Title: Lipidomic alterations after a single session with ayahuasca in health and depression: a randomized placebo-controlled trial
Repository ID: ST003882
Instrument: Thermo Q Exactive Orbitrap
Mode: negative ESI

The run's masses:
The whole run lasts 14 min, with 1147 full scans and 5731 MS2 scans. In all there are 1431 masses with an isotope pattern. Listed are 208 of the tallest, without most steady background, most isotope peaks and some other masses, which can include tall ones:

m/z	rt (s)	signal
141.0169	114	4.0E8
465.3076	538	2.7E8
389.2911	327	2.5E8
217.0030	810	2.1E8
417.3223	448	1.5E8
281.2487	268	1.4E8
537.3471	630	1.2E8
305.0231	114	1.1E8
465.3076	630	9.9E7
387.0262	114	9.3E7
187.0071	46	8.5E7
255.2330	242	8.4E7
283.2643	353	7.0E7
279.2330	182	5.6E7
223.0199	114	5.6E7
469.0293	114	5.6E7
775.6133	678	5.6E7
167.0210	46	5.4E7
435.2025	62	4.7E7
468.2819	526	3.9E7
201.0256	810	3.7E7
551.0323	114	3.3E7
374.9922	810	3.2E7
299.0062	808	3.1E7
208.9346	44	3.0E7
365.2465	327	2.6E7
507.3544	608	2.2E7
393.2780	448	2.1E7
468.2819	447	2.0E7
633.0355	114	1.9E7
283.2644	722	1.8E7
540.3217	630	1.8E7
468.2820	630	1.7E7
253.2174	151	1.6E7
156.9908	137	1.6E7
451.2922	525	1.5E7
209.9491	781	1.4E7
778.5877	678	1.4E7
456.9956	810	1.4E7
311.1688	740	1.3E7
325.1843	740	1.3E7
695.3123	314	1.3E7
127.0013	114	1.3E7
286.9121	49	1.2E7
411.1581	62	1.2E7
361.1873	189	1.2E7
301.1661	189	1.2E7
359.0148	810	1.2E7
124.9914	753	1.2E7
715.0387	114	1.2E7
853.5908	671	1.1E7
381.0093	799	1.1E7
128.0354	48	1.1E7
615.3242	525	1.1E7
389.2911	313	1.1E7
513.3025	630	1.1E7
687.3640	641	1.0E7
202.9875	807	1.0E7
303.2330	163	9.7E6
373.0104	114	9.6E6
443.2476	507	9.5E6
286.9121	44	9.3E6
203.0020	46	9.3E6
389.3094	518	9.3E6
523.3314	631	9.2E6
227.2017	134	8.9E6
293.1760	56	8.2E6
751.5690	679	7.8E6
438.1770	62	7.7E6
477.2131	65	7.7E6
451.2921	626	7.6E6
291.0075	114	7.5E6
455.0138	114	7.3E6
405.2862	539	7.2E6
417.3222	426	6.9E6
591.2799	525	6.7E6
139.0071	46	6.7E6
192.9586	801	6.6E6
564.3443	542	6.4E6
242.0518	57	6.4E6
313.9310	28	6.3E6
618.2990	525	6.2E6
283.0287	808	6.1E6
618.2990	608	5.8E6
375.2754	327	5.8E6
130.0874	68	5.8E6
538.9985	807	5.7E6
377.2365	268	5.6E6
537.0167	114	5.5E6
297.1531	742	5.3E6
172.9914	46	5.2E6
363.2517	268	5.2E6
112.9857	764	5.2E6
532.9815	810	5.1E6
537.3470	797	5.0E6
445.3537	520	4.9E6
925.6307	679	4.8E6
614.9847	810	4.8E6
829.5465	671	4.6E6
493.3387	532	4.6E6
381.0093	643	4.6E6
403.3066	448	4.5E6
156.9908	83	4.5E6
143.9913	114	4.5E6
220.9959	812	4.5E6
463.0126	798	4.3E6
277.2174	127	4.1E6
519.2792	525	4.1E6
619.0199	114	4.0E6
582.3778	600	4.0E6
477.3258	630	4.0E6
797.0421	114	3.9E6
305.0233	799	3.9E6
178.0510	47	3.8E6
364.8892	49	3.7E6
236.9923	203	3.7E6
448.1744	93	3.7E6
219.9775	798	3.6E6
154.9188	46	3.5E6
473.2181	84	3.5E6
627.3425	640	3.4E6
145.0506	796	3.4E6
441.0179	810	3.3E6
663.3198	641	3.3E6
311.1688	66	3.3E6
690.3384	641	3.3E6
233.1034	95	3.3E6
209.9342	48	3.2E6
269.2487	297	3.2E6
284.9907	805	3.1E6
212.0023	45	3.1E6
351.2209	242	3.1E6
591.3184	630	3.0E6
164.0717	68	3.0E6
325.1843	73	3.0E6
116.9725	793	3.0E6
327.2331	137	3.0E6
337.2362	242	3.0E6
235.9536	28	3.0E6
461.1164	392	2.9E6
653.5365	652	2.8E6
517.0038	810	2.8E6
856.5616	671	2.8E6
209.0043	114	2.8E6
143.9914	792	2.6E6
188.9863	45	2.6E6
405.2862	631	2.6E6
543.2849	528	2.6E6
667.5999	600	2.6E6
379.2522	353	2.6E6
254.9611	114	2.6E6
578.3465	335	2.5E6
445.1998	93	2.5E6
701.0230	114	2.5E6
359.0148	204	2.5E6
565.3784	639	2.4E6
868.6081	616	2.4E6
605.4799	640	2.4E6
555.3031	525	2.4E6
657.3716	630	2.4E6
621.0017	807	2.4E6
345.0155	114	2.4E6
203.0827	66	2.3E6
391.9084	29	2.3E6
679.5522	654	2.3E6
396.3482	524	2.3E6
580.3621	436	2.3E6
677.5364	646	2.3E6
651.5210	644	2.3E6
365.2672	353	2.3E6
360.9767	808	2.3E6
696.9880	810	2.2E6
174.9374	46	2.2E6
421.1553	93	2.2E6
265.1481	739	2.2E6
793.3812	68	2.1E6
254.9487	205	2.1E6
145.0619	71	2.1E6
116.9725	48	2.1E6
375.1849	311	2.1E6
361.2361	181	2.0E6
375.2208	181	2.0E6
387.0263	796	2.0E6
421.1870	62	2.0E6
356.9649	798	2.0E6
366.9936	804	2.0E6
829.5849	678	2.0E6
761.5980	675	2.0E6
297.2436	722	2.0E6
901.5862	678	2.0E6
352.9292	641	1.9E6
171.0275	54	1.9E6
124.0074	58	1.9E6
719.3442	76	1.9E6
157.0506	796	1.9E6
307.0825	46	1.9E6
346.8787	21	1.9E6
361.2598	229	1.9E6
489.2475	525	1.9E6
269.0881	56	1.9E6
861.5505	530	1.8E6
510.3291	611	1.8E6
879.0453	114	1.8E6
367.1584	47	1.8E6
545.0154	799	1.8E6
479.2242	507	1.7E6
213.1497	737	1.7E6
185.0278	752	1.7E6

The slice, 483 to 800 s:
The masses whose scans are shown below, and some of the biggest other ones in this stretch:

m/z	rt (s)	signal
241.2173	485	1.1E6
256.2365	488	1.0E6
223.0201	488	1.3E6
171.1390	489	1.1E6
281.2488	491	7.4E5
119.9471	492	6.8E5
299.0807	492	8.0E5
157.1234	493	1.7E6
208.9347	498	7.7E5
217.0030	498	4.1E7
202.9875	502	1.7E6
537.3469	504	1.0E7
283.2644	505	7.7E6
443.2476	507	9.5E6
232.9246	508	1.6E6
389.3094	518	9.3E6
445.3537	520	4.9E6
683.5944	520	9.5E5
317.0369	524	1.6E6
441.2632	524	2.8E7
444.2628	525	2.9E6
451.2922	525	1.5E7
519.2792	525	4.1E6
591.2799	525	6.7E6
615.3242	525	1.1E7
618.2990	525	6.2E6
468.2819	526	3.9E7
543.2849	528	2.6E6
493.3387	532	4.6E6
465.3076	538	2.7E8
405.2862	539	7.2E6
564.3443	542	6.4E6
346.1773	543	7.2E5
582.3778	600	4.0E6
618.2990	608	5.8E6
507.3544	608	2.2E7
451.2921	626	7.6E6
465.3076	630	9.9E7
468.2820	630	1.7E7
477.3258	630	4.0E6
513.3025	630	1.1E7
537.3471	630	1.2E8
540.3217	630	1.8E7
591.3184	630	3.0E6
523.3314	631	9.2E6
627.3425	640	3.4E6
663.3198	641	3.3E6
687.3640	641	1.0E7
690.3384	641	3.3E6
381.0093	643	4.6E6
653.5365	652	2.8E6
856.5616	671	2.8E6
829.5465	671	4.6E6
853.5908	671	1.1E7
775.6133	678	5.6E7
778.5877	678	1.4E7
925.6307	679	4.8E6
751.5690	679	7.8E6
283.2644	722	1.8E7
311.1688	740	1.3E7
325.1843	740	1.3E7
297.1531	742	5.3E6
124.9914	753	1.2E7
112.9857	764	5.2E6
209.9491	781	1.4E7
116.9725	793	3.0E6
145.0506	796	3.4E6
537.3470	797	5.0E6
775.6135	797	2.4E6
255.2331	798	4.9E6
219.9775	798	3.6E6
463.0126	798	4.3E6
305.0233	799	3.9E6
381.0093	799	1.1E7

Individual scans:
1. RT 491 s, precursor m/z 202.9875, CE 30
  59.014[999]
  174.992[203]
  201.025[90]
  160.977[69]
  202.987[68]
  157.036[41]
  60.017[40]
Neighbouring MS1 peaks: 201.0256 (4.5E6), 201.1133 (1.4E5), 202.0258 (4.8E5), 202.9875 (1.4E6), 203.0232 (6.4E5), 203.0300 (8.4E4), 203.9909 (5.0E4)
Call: Precursor loses CO to 174.992. By mass alone: 59.014 C2H3O2-. No confident formula. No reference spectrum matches.

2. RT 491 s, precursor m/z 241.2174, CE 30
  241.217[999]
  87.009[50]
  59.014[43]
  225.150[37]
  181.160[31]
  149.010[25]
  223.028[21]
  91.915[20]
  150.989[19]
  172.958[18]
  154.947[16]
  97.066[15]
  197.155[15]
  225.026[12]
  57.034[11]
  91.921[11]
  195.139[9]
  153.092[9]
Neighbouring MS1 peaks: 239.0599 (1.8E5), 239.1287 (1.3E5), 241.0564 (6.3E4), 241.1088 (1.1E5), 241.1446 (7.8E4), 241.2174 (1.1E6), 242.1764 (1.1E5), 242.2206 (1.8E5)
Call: Ion formula probably C15H29O2-.

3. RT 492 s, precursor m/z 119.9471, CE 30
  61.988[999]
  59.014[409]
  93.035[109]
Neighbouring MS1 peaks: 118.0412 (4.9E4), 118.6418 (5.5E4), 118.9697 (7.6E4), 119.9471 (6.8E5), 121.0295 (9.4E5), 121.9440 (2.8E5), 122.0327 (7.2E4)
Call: No confident formula. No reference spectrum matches.

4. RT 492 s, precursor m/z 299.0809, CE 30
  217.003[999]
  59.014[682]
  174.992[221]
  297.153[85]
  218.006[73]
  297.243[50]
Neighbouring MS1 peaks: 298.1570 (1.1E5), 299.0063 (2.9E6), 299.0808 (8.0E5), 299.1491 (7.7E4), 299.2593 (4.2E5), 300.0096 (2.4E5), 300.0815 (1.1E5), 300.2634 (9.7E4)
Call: By mass alone: 59.014 C2H3O2-. Ranked ion formulas (unconfirmed): C10H19O8S- 0.32. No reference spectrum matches. The spectrum may be mixed.

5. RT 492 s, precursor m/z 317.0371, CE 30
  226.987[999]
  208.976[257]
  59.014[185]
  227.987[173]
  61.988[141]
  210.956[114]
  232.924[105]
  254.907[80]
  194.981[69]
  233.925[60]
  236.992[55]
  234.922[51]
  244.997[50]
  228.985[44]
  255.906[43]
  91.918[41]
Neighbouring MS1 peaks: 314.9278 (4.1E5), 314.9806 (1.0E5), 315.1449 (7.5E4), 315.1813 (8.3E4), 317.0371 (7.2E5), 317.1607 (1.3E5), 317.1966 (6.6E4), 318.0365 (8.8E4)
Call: Reads as inorganic or metal-containing ion. Estimated probability 0.80.

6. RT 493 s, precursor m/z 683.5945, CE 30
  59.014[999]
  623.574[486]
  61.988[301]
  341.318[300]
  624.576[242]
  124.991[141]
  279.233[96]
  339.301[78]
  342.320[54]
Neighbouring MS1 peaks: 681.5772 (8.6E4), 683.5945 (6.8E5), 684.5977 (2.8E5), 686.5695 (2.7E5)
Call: Precursor loses C2H4O2 to 623.574. Ranked ion formulas (unconfirmed): C40H79N2O6- 0.80. Under C40H79N2O6-: peaks explained: 623.574 C38H75N2O4-, 341.318 C20H41N2O2-, 339.301 C20H39N2O2-, 279.233 C18H31O2-, 59.014 C2H3O2-. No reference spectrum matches.

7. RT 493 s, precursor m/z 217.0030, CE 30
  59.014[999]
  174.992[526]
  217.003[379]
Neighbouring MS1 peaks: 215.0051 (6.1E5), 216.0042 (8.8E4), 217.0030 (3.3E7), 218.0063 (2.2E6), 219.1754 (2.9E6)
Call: Precursor loses C2H2O to 174.992. By mass alone: 59.014 C2H3O2-. No confident formula. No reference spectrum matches.

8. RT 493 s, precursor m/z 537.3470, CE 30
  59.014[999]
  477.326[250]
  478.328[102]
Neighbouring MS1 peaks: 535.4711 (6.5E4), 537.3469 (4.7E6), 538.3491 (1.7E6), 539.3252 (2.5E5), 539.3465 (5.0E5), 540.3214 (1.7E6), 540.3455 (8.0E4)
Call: Precursor loses C2H4O2 to 477.326. By mass alone: 59.014 C2H3O2-. No confident formula. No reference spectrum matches.

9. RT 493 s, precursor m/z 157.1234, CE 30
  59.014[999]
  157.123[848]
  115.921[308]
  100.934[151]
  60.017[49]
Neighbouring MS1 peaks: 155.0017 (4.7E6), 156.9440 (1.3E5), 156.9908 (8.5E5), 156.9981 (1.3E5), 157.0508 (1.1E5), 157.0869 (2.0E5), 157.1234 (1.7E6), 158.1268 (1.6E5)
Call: Likely formula C9H18O2 ([M-H]-, ion C9H17O2-). Estimated probability 0.74.
Peak assignments: 157.123 C9H17O2- (precursor) | 59.014 C2H3O2-

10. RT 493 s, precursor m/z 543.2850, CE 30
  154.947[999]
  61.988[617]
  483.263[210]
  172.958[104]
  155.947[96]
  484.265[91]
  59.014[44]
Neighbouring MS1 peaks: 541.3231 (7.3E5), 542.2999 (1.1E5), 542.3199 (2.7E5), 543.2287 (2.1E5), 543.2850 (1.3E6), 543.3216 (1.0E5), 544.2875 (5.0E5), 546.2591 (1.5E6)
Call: Precursor loses C2H4O2 to 483.263. Ranked ion formulas (unconfirmed): C27H48N2O3PS2- 0.72. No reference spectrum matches.

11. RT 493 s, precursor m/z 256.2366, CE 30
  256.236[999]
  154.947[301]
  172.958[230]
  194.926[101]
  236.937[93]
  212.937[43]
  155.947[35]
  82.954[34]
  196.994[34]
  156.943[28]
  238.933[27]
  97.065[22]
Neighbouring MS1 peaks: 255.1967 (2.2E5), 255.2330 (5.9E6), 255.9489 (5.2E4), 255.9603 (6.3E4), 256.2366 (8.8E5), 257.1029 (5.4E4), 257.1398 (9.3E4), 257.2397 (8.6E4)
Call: Reads as inorganic or metal-containing ion. Estimated probability 0.80.

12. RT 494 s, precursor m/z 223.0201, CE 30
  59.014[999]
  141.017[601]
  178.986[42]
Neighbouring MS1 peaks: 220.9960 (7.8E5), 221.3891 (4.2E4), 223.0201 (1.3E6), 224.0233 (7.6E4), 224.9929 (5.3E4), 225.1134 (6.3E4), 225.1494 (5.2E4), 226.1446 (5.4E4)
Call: Probably not a sample metabolite as such: salt cluster ion, C6H9O6Na2-. Estimated probability 0.97.

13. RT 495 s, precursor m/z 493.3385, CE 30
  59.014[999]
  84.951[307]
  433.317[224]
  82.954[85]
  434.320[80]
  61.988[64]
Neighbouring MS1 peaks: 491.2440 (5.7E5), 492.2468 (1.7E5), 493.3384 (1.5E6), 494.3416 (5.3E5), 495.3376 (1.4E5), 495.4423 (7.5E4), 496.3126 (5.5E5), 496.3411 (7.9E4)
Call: Precursor loses C2H4O2 to 433.317. By mass alone: 59.014 C2H3O2-. No confident formula. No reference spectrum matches.

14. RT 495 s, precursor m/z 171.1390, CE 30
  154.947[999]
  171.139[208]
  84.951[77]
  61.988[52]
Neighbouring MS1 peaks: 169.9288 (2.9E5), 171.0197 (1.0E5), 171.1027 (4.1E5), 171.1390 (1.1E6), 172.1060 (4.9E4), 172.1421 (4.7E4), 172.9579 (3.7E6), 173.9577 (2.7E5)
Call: Likely formula C10H20O2 ([M-H]-, ion C10H19O2-). Much of the strong signal is not assigned to this ion.

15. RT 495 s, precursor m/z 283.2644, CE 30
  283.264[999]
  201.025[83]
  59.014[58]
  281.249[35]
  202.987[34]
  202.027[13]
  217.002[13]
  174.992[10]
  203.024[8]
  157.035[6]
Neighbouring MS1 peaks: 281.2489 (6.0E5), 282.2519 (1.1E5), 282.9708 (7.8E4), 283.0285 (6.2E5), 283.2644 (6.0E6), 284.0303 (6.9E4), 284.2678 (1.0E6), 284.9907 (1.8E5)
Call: Likely formula C18H36O2 ([M-H]-, ion C18H35O2-).

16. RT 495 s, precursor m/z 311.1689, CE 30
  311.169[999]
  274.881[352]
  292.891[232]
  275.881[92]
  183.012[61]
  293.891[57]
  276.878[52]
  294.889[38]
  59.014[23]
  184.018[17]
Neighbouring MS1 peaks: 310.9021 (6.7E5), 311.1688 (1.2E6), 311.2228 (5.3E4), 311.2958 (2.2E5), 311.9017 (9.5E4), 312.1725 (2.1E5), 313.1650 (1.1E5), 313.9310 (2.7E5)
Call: Likely formula C17H28O3S ([M-H]-, ion C17H27O3S-).

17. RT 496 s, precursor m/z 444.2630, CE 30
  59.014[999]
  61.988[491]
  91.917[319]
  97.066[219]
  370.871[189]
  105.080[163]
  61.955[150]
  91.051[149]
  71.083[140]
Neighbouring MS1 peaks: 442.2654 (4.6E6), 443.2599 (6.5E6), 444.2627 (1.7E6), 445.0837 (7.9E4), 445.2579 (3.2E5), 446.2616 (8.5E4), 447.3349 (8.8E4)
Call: By mass alone: 97.066 C6H9O-, 59.014 C2H3O2-. No confident formula. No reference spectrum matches.

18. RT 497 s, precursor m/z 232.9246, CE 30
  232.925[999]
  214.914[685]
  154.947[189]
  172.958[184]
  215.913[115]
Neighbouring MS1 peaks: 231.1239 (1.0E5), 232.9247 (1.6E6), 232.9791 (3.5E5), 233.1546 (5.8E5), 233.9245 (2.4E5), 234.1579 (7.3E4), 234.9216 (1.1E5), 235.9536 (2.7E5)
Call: Reads as inorganic or metal-containing ion. Estimated probability 0.80.

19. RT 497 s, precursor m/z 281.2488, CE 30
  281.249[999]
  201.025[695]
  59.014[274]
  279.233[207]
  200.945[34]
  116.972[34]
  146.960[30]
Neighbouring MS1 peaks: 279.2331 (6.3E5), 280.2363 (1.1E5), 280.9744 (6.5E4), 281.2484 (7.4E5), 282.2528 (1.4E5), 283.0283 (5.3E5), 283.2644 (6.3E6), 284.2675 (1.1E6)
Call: Ion formula probably C18H33O2-.

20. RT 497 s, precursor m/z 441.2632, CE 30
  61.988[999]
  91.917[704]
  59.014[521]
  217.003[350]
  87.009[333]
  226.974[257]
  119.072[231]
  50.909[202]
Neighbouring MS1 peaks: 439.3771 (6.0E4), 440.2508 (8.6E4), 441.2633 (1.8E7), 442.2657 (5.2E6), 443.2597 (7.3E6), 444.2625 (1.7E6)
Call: By mass alone: 119.072 C5H11O3-, 87.009 C3H3O3-, 59.014 C2H3O2-. No confident formula. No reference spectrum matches.

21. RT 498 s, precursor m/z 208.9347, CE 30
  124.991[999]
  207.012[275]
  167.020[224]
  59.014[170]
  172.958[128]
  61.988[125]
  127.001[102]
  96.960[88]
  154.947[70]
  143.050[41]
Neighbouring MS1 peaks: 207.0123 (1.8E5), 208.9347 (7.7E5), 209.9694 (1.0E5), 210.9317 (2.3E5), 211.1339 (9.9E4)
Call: Precursor loses HCl to 172.958. No confident formula. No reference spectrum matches.

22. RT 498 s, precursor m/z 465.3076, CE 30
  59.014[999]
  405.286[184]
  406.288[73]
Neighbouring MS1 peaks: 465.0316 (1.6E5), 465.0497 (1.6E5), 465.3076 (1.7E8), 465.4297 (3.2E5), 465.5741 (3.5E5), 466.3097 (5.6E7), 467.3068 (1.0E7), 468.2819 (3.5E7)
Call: Precursor loses C2H4O2 to 405.286. Ranked ion formulas (unconfirmed): C23H45O9- 0.85. Under C23H45O9-: peaks explained: 405.286 C21H41O7-, 59.014 C2H3O2-. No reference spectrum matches.

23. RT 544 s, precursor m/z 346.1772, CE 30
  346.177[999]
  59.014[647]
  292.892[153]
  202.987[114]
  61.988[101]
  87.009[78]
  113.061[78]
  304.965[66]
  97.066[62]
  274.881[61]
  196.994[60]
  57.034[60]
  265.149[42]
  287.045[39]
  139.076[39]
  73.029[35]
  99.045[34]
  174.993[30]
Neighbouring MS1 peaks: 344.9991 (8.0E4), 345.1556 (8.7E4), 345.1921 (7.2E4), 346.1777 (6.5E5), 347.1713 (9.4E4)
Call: By mass alone: 139.076 C8H11O2-, 113.061 C6H9O2-, 99.045 C5H7O2-, 97.066 C6H9O-, 87.009 C3H3O3-, 73.029 C3H5O2-, 59.014 C2H3O2-, 57.034 C3H5O-. Ranked ion formulas (unconfirmed): C18H24N3O4- 0.42. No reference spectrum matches.

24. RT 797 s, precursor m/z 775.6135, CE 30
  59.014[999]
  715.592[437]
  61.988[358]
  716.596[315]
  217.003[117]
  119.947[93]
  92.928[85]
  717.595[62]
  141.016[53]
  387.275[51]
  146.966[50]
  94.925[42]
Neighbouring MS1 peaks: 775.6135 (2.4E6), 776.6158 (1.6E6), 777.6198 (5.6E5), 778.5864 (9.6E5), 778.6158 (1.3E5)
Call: Precursor loses C2H4O2 to 715.592. By mass alone: 59.014 C2H3O2-. No confident formula. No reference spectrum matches.

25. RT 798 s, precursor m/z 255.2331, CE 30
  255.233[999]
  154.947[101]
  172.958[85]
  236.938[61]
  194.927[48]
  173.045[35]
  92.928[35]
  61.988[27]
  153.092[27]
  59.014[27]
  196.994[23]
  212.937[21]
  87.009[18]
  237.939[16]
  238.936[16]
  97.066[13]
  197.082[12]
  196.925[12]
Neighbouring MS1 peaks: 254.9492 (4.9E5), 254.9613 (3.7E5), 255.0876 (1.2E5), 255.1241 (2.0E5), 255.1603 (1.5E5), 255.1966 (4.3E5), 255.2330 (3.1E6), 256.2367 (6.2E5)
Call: Composition C16H31O2-; not identified further.

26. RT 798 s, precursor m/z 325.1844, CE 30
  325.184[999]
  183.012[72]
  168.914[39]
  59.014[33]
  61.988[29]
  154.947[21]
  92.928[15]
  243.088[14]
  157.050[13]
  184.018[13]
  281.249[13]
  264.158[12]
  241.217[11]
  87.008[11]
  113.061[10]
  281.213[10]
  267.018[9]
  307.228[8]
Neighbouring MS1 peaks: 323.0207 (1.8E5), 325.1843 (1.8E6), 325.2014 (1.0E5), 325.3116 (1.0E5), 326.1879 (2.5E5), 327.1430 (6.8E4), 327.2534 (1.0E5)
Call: Ion formula probably C18H29O3S-.

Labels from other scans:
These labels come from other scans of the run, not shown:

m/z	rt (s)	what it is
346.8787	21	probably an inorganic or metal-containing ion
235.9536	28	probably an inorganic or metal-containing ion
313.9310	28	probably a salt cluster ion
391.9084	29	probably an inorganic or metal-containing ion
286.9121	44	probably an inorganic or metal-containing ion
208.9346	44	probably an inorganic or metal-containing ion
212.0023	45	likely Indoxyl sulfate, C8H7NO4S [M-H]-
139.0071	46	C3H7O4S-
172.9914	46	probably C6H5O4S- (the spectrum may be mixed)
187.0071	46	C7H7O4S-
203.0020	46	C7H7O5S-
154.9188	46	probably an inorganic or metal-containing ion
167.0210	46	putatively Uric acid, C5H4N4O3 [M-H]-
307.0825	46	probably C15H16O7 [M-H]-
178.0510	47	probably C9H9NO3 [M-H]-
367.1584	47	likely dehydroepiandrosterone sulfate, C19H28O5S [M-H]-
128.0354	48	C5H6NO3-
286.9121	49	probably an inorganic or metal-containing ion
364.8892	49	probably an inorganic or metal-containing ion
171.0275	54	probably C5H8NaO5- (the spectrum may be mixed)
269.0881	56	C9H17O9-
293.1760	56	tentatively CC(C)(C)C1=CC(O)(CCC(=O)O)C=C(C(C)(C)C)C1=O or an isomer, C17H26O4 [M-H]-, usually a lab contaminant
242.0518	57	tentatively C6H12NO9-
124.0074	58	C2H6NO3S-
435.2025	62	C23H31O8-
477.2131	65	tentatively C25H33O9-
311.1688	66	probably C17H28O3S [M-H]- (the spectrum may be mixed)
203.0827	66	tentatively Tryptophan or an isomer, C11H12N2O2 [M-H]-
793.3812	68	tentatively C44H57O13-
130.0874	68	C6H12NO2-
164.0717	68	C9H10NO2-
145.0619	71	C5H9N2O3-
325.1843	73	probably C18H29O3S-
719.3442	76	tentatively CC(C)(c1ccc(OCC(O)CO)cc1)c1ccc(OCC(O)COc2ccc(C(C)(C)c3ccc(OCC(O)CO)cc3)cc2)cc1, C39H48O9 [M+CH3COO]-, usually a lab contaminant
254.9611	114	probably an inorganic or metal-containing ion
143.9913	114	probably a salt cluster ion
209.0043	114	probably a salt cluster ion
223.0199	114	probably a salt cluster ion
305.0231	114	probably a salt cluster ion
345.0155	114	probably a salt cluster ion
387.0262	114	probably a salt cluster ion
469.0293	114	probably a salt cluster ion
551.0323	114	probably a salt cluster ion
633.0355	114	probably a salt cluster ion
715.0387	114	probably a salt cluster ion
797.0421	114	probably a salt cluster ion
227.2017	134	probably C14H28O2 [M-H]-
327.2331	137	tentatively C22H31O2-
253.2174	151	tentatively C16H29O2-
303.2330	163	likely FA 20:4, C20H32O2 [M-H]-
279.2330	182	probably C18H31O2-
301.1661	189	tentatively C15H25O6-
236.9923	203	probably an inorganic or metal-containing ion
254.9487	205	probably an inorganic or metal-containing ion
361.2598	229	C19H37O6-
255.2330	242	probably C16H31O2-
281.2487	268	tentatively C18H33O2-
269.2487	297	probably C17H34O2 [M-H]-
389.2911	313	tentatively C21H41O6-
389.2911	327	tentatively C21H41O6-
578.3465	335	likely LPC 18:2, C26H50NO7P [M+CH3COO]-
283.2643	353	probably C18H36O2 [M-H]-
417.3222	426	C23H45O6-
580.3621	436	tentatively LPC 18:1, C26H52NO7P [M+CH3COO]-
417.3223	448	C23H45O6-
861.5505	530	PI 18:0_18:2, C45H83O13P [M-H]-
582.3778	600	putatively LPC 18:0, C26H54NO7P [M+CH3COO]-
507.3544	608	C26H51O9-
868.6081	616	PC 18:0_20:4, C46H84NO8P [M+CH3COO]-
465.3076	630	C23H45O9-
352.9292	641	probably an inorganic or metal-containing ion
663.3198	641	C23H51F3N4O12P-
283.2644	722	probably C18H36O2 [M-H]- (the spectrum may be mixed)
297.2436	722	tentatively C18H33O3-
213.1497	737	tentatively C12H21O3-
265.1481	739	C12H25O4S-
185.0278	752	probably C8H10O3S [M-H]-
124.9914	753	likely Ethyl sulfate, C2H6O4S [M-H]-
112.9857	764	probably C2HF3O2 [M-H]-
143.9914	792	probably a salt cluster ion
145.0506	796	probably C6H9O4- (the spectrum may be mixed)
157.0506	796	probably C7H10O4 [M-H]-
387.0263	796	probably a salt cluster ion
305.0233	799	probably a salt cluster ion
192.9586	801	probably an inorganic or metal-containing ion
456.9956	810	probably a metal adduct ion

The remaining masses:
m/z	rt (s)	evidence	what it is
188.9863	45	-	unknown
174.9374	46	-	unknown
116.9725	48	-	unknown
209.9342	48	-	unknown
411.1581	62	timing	probably [M+Cl]- of the molecule that gives 435.2025 (C21H28O6)
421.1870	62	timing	probably [M+HCOO]- of the molecule that gives 435.2025 (C21H28O6)
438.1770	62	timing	probably [M+NO3]- of the molecule that gives 435.2025 (C21H28O6)
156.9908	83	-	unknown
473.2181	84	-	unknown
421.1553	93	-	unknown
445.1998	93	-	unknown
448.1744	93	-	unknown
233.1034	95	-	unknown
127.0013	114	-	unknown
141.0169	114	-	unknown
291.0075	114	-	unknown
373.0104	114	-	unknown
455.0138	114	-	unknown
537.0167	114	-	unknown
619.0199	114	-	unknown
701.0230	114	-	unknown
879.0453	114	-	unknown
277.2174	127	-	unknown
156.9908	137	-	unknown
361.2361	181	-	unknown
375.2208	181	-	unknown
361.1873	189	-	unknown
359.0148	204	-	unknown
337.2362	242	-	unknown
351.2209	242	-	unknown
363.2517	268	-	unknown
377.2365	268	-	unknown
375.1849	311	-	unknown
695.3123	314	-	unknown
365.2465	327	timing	probably [M+Cl]- of the molecule that gives 389.2911 (tentatively C19H38O4)
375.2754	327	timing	probably [M+HCOO]- of the molecule that gives 389.2911 (tentatively C19H38O4)
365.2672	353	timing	probably [M-H+CH3COONa]- of the molecule that gives 283.2643 (C18H36O2)
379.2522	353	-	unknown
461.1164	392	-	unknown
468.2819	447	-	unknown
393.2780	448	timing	probably [M+Cl]- of the molecule that gives 417.3223 (C21H42O4)
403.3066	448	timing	probably [M+HCOO]- of the molecule that gives 417.3223 (C21H42O4)
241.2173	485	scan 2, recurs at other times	tentatively C15H29O2- (perhaps background, or a peak's tail)
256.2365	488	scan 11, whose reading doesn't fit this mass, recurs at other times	unknown (perhaps background, or a peak's tail)
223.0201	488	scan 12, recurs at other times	probably a salt cluster ion (perhaps background, or a peak's tail)
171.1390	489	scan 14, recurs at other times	probably C10H20O2 [M-H]- (the spectrum may be mixed) (perhaps background, or a peak's tail)
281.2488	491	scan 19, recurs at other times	tentatively C18H33O2- (perhaps background, or a peak's tail)
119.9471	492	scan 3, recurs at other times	unknown (perhaps background, or a peak's tail)
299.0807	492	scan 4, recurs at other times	unknown (perhaps background, or a peak's tail)
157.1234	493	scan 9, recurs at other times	probably C9H18O2 [M-H]- (perhaps background, or a peak's tail)
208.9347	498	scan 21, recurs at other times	unknown (perhaps background, or a peak's tail)
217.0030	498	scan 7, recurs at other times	unknown (perhaps background, or a peak's tail)
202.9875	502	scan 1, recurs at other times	unknown (perhaps background, or a peak's tail)
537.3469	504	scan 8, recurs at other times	unknown (perhaps background, or a peak's tail)
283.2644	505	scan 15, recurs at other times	probably C18H36O2 [M-H]- (perhaps background, or a peak's tail)
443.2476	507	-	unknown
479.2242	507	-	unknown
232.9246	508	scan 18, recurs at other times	probably an inorganic or metal-containing ion (perhaps background, or a peak's tail)
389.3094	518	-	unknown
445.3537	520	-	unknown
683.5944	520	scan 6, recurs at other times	unknown (perhaps background, or a peak's tail)
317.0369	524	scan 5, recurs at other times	probably an inorganic or metal-containing ion (perhaps background, or a peak's tail)
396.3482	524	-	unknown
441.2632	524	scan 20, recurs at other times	unknown (perhaps background, or a peak's tail)
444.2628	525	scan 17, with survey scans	probably an isotope peak of 441.2632
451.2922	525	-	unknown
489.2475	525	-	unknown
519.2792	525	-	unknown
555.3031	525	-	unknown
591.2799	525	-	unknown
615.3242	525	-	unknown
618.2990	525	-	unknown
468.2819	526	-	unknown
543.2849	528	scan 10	unknown
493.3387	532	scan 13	unknown
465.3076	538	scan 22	unknown
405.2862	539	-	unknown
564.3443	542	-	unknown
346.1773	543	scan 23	unknown
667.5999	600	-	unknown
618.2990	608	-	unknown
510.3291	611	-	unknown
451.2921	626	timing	probably [M+HCOO]- of the molecule that gives 465.3076 (C21H42O7)
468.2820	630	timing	probably [M+NO3]- of the molecule that gives 465.3076 (C21H42O7)
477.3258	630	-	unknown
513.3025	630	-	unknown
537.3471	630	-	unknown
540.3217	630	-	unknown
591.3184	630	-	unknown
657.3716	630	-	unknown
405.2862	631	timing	probably [M-H]- of the molecule that gives 465.3076 (C21H42O7)
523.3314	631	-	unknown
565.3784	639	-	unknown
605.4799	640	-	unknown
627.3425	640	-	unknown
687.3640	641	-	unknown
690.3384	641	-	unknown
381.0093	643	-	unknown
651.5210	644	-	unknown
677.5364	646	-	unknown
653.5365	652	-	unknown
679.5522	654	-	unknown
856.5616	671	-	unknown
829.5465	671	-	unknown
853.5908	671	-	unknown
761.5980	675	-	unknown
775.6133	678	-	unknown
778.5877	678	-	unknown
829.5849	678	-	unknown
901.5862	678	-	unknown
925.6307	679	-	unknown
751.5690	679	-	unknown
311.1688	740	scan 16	probably C17H28O3S [M-H]-
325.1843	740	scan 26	tentatively C18H29O3S-
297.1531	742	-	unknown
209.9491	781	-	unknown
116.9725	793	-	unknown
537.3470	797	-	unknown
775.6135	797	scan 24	unknown
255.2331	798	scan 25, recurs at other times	probably C16H31O2- (perhaps background, or a peak's tail)
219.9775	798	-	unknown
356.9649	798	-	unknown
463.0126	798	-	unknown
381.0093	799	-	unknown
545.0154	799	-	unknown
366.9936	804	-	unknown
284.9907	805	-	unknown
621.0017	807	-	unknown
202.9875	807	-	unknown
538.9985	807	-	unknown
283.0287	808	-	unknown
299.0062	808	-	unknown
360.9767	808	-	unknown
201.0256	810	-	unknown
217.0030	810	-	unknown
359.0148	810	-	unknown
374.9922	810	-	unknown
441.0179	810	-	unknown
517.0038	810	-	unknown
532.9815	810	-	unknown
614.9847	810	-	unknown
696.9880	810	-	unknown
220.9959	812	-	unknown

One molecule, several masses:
- At 62 s, 4 masses probably come from one molecule, C21H28O6: 435.2025 [M+CH3COO]-, 421.1870 [M+HCOO]-, 411.1581 [M+Cl]- and 438.1770 [M+NO3]-.
- At 327 s, 3 masses probably come from one molecule, C19H38O4: 389.2911 [M+CH3COO]-, 375.2754 [M+HCOO]- and 365.2465 [M+Cl]-.
- At 353 s, 2 masses probably come from one molecule, C18H36O2: 283.2643 [M-H]- and 365.2672 [M-H+CH3COONa]-.
- At 448 s, 3 masses probably come from one molecule, C21H42O4: 417.3223 [M+CH3COO]-, 403.3066 [M+HCOO]- and 393.2780 [M+Cl]-.
- At 630 s, 4 masses probably come from one molecule, C21H42O7: 465.3076 [M+CH3COO]-, 405.2862 [M-H]-, 451.2921 [M+HCOO]- and 468.2820 [M+NO3]-.